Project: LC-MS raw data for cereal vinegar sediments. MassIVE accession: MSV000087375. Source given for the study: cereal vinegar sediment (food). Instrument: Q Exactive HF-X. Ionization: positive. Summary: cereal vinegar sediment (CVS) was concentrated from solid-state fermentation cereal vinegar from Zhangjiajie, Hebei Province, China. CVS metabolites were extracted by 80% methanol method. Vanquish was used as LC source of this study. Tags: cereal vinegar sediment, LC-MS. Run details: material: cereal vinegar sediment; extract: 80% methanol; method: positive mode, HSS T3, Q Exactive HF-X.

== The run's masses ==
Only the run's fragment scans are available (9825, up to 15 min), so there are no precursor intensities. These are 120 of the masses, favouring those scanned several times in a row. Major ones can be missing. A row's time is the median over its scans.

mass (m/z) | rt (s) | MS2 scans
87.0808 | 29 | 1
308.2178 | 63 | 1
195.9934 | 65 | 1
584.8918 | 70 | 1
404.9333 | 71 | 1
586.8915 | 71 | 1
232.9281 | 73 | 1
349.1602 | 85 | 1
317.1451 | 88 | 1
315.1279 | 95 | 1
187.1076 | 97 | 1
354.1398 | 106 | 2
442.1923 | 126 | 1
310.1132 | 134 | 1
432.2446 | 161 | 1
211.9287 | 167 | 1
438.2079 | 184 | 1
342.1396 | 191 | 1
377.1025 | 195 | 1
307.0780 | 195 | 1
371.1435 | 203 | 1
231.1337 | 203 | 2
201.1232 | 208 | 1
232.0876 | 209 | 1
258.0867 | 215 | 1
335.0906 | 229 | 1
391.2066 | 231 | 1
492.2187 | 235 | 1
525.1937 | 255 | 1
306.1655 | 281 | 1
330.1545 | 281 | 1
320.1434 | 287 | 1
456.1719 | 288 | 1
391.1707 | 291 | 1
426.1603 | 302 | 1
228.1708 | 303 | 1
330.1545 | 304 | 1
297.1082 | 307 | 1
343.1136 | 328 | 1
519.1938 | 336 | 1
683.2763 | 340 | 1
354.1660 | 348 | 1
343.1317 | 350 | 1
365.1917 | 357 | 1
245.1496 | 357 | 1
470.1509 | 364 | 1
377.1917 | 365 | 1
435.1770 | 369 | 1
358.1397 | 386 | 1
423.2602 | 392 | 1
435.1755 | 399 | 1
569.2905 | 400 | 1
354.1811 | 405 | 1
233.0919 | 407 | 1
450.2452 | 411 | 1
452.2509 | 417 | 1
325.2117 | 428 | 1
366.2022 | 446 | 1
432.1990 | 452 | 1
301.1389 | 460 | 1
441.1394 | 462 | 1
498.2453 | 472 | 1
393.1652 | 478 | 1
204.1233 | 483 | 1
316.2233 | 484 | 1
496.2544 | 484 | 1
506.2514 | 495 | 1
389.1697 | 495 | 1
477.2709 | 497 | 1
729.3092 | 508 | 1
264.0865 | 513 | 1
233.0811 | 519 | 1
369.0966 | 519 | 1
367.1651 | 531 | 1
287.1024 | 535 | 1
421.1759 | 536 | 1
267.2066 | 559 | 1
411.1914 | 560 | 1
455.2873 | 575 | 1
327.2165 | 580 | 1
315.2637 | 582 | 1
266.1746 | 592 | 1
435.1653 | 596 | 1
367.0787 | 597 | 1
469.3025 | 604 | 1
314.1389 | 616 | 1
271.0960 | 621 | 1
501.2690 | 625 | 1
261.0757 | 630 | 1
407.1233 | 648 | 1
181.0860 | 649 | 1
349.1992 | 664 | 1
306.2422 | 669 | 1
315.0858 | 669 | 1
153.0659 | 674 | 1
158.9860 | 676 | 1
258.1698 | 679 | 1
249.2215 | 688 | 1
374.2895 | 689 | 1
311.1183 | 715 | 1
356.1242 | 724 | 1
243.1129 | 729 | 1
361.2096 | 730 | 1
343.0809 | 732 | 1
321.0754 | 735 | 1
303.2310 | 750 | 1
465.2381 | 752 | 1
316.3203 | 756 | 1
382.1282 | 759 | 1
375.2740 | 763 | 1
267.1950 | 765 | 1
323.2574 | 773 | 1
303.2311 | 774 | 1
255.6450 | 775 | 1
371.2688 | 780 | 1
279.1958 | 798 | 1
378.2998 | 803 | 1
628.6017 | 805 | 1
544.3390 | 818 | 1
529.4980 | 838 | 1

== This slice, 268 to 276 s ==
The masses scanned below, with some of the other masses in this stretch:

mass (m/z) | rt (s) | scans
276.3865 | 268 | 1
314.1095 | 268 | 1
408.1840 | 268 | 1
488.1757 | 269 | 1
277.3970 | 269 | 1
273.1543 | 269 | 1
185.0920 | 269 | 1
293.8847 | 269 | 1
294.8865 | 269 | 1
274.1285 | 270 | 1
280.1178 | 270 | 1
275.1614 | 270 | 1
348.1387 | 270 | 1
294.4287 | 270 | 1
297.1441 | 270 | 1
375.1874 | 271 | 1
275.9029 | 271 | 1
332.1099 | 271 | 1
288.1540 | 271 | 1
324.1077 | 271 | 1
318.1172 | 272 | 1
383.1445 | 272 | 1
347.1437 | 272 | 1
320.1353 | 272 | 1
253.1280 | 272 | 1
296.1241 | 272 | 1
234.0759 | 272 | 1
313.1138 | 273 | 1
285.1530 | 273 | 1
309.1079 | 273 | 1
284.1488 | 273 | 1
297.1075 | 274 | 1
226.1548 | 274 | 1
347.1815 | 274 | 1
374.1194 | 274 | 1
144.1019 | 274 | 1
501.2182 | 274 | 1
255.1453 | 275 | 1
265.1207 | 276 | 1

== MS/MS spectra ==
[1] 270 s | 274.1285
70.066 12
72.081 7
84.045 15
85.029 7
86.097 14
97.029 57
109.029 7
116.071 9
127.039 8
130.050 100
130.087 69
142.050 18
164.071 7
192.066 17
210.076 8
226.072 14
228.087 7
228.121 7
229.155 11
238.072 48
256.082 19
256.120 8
Best ion formula, uncertain: C12H20NO6+.

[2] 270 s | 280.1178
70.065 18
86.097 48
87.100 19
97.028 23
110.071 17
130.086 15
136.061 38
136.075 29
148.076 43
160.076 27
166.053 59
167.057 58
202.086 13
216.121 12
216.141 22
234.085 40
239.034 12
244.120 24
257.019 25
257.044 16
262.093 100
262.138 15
Ion formula C14H18NO5+; adduct and structure open. May be an in-source fragment.

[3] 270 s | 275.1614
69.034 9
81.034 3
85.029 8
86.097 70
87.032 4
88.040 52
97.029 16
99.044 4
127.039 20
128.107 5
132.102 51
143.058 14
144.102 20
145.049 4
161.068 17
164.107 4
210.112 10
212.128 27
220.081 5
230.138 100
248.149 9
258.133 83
Small ions: 97.029 C5H5O2+, 88.040 C3H6NO2+, 86.097 C5H12N+, 85.029 C4H5O2+, 69.034 C4H5O+. Commonly read as 86.097 (leucine or isoleucine immonium), though other structures fit.

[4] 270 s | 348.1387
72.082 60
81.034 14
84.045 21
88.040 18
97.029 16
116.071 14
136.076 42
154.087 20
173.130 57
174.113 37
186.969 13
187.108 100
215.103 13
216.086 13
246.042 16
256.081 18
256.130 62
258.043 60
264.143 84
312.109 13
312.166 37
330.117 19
Small ions: 154.087 C8H12NO2+, 136.076 C8H10NO+, 88.040 C3H6NO2+, 84.045 C4H6NO+, 72.082 C4H10N+. Commonly read as 136.076 (tyrosine immonium), 84.045 (glutamate or glutamine fragment), though other structures fit.

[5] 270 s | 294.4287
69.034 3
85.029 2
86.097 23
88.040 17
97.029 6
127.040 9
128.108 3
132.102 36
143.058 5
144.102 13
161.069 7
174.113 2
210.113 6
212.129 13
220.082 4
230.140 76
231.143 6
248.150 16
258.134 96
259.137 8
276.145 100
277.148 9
Small ions: 88.040 C3H6NO2+, 86.097 C5H12N+. Commonly read as 86.097 (leucine or isoleucine immonium), though other structures fit.

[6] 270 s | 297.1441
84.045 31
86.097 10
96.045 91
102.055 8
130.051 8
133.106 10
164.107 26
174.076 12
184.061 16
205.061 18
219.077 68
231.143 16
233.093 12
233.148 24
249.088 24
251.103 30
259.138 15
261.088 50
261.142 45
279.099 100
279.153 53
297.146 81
Neutral losses: C2H6O to 251.103. Small ions: 164.107 C10H14NO+, 130.051 C5H8NO3+, 96.045 C5H6NO+, 86.097 C5H12N+, 84.045 C4H6NO+. Commonly read as 84.045 (glutamate or glutamine fragment), though other structures fit.

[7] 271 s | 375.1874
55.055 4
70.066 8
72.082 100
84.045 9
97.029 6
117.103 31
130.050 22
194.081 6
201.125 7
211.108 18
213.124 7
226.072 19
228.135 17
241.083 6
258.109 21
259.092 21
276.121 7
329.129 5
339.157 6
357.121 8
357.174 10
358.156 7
Assigned ions: 130.050 C5H8NO3+, 117.103 C5H13N2O+, 72.082 C4H10N+. Tentatively Val-Gln-Glu, CC(C)C(N)C(=O)NC(CCC(N)=O)C(=O)NC(CCC(=O)O)C(=O)O or a related isomer (C15H26N4O7, [M+H]+).

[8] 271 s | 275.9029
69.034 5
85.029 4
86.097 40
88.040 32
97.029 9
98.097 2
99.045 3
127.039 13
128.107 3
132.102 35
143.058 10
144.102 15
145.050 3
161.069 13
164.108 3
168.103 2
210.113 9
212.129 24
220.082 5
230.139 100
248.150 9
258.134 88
Small ions: 69.034 C4H5O+.

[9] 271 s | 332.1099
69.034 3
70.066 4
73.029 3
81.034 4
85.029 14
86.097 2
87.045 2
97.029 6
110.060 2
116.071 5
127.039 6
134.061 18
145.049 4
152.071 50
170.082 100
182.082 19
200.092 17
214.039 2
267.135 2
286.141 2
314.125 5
Small ions: 170.082 C8H12NO3+, 152.071 C8H10NO2+, 127.039 C6H7O3+, 97.029 C5H5O2+, 85.029 C4H5O2+.

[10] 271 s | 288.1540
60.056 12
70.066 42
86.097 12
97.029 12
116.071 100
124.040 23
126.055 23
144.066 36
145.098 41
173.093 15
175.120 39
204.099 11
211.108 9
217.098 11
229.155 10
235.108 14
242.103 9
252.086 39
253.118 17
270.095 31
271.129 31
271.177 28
Best ion formula, uncertain: C12H22N3O5+.

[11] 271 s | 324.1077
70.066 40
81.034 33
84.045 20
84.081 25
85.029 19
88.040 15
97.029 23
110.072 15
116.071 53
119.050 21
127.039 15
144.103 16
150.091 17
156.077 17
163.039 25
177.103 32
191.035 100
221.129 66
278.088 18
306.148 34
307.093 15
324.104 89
Small ions: 116.071 C5H10NO2+, 97.029 C5H5O2+, 84.081 C5H10N+, 81.034 C5H5O+, 70.066 C4H8N+. Commonly read as 84.081 (lysine or pipecolate immonium), 70.066 (proline immonium), though other structures fit.

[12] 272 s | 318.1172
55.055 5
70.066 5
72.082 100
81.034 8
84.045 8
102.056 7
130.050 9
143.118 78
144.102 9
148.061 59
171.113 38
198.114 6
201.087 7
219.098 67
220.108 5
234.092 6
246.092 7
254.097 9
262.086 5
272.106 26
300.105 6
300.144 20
Candidate ion formulas, none certain: C12H17N5NaO4+ 0.12. Small ions: 171.113 C8H15N2O2+, 144.102 C7H14NO2+, 143.118 C7H15N2O+, 130.050 C5H8NO3+, 72.082 C4H10N+.

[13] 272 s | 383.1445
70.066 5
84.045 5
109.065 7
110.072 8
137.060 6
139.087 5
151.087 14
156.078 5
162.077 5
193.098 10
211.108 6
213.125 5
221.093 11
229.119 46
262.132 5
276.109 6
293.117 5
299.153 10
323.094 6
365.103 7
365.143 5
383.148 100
Candidate ion formulas, none certain: C17H23N2O8+ 0.30. Neutral losses: C6H10O5 to 221.093. Small ions: 156.078 C6H10N3O2+, 151.087 C8H11N2O+, 110.072 C5H8N3+, 109.065 C7H9O+, 84.045 C4H6NO+. Commonly read as 110.072 (histidine immonium), though other structures fit.

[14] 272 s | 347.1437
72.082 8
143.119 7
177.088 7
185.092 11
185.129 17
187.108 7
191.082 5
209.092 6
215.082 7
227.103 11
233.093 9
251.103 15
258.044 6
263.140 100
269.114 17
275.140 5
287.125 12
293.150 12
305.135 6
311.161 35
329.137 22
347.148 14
Neutral losses: C2H4O2 to 287.125, C6H10O5 to 185.092. Small ions: 143.119 C7H15N2O+, 72.082 C4H10N+.

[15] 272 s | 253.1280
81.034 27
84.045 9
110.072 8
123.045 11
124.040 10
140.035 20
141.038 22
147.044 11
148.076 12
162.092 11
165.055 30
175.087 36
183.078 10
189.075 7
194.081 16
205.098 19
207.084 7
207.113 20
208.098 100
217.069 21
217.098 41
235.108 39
Small ions: 140.035 C6H6NO3+, 123.045 C7H7O2+, 110.072 C5H8N3+, 84.045 C4H6NO+, 81.034 C5H5O+.

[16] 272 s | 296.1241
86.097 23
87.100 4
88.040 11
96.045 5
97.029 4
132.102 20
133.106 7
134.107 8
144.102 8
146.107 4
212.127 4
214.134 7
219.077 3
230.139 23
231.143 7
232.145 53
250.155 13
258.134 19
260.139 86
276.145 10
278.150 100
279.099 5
Small ions: 144.102 C7H14NO2+, 132.102 C6H14NO2+, 88.040 C3H6NO2+, 86.097 C5H12N+. Commonly read as 86.097 (leucine or isoleucine immonium), though other structures fit.

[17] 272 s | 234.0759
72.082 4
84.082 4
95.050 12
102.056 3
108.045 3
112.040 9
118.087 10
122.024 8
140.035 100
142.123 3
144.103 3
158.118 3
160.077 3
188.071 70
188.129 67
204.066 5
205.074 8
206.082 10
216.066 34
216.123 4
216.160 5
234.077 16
Assigned ions: 188.071 C11H10NO2+, 140.035 C6H6NO3+. Ion formula C12H12NO4+; adduct and structure open.

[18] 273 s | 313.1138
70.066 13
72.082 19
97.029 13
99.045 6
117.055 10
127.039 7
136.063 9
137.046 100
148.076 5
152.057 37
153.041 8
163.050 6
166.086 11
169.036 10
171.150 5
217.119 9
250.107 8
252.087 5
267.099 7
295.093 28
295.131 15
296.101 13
Ion C12H17N4O6+, likely [M+H]+ of C12H16N4O6; structure open.

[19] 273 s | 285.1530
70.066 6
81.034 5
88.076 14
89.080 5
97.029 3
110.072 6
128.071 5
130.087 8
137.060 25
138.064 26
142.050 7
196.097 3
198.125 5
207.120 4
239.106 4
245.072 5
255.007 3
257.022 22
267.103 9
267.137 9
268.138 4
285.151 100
Best ion formula, uncertain: C14H22NO5+. What was isolated is the M+1 isotope of that ion.

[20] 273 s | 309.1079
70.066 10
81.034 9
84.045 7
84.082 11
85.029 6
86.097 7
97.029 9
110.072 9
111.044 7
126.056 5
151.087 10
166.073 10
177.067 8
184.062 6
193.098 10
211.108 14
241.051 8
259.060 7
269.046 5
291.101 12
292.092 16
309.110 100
Neutral losses: C5H8O4 to 177.067. Small ions: 166.073 C6H8N5O+, 97.029 C5H5O2+, 84.082 C5H10N+, 81.034 C5H5O+, 70.066 C4H8N+. Commonly read as 84.082 (lysine or pipecolate immonium), 70.066 (proline immonium), though other structures fit.

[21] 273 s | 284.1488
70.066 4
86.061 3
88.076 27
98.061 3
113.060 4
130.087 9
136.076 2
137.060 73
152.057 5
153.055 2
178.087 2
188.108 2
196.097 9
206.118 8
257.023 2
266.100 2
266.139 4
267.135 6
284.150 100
Fragments: 196.097 C10H14NO3+, 137.060 C8H9O2+, 88.076 C4H10NO+. Ion C14H22NO5+, likely [M+H]+ of C14H21NO5; structure open.

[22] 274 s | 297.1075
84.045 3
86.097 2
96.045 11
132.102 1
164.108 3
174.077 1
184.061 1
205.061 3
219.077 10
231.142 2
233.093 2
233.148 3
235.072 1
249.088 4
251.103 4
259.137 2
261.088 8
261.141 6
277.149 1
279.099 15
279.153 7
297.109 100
Level 4: C13H16N2O6 | [M+H]+.

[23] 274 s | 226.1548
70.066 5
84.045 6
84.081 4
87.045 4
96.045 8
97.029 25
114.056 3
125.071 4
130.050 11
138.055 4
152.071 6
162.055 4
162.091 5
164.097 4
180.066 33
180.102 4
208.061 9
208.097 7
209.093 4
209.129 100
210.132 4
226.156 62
Ion C11H20N3O2+, likely [M+H]+ of C11H19N3O2; structure open. This scan alone may not settle the call.
Ranked candidates for C11H19N3O2 [M+H]+:
- NCCCCC1NC(=O)C2CCCN2C1=O 0.36
- none of these 0.64

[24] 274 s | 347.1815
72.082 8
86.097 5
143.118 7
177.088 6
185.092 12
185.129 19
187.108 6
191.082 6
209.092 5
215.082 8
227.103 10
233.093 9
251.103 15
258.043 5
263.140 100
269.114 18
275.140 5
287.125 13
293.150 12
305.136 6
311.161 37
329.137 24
Candidate ion formulas, none certain: C15H27N2O7+ 0.40. Neutral losses: 2 H2O to 311.161, 3 H2O to 293.150, C6H10O5 to 185.129. Small ions: 72.082 C4H10N+.

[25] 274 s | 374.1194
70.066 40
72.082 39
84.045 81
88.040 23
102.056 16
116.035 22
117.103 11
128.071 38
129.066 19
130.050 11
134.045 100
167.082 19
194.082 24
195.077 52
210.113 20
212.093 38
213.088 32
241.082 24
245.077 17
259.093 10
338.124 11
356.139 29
Assigned ions: 195.077 C9H11N2O3+, 134.045 C4H8NO4+, 84.045 C4H6NO+, 70.066 C4H8N+. Ion C14H20N3O9+, likely [M+H]+ of C14H19N3O9; structure open.

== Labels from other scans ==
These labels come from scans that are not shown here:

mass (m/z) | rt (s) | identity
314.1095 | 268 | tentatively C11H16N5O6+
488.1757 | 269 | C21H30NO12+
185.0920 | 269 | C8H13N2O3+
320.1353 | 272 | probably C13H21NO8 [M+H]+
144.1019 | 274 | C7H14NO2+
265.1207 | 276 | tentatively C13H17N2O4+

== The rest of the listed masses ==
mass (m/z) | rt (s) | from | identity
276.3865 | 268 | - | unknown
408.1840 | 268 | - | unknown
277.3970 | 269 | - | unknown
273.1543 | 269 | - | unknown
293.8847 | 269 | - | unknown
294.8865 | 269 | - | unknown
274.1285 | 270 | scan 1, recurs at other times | tentatively C12H20NO6+ (perhaps background, or a peak's tail)
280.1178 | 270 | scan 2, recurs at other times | probably C14H18NO5+ (perhaps background, or a peak's tail)
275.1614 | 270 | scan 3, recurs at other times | unknown (perhaps background, or a peak's tail)
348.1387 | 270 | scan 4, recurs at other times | unknown (perhaps background, or a peak's tail)
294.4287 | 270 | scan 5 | unknown
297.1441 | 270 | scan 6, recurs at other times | unknown (perhaps background, or a peak's tail)
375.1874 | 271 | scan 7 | tentatively Val-Gln-Glu or an isomer, C15H26N4O7 [M+H]+
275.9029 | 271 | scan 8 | unknown
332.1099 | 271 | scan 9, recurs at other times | unknown (perhaps background, or a peak's tail)
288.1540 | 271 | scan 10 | tentatively C12H22N3O5+
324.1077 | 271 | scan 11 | unknown
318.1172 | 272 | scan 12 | unknown
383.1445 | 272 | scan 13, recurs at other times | unknown (perhaps background, or a peak's tail)
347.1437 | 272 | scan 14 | unknown
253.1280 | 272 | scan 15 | unknown
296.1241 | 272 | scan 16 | unknown
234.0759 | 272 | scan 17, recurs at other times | C12H12NO4+ (perhaps background, or a peak's tail)
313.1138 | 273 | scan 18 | probably C12H16N4O6 [M+H]+
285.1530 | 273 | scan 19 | perhaps an isotope peak of C14H22NO5+
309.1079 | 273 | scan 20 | unknown
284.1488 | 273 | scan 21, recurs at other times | probably C14H21NO5 [M+H]+ (perhaps background, or a peak's tail)
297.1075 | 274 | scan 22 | probably C13H16N2O6 [M+H]+
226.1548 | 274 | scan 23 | probably C11H19N3O2 [M+H]+
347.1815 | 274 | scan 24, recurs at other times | unknown (perhaps background, or a peak's tail)
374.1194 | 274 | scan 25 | probably C14H19N3O9 [M+H]+
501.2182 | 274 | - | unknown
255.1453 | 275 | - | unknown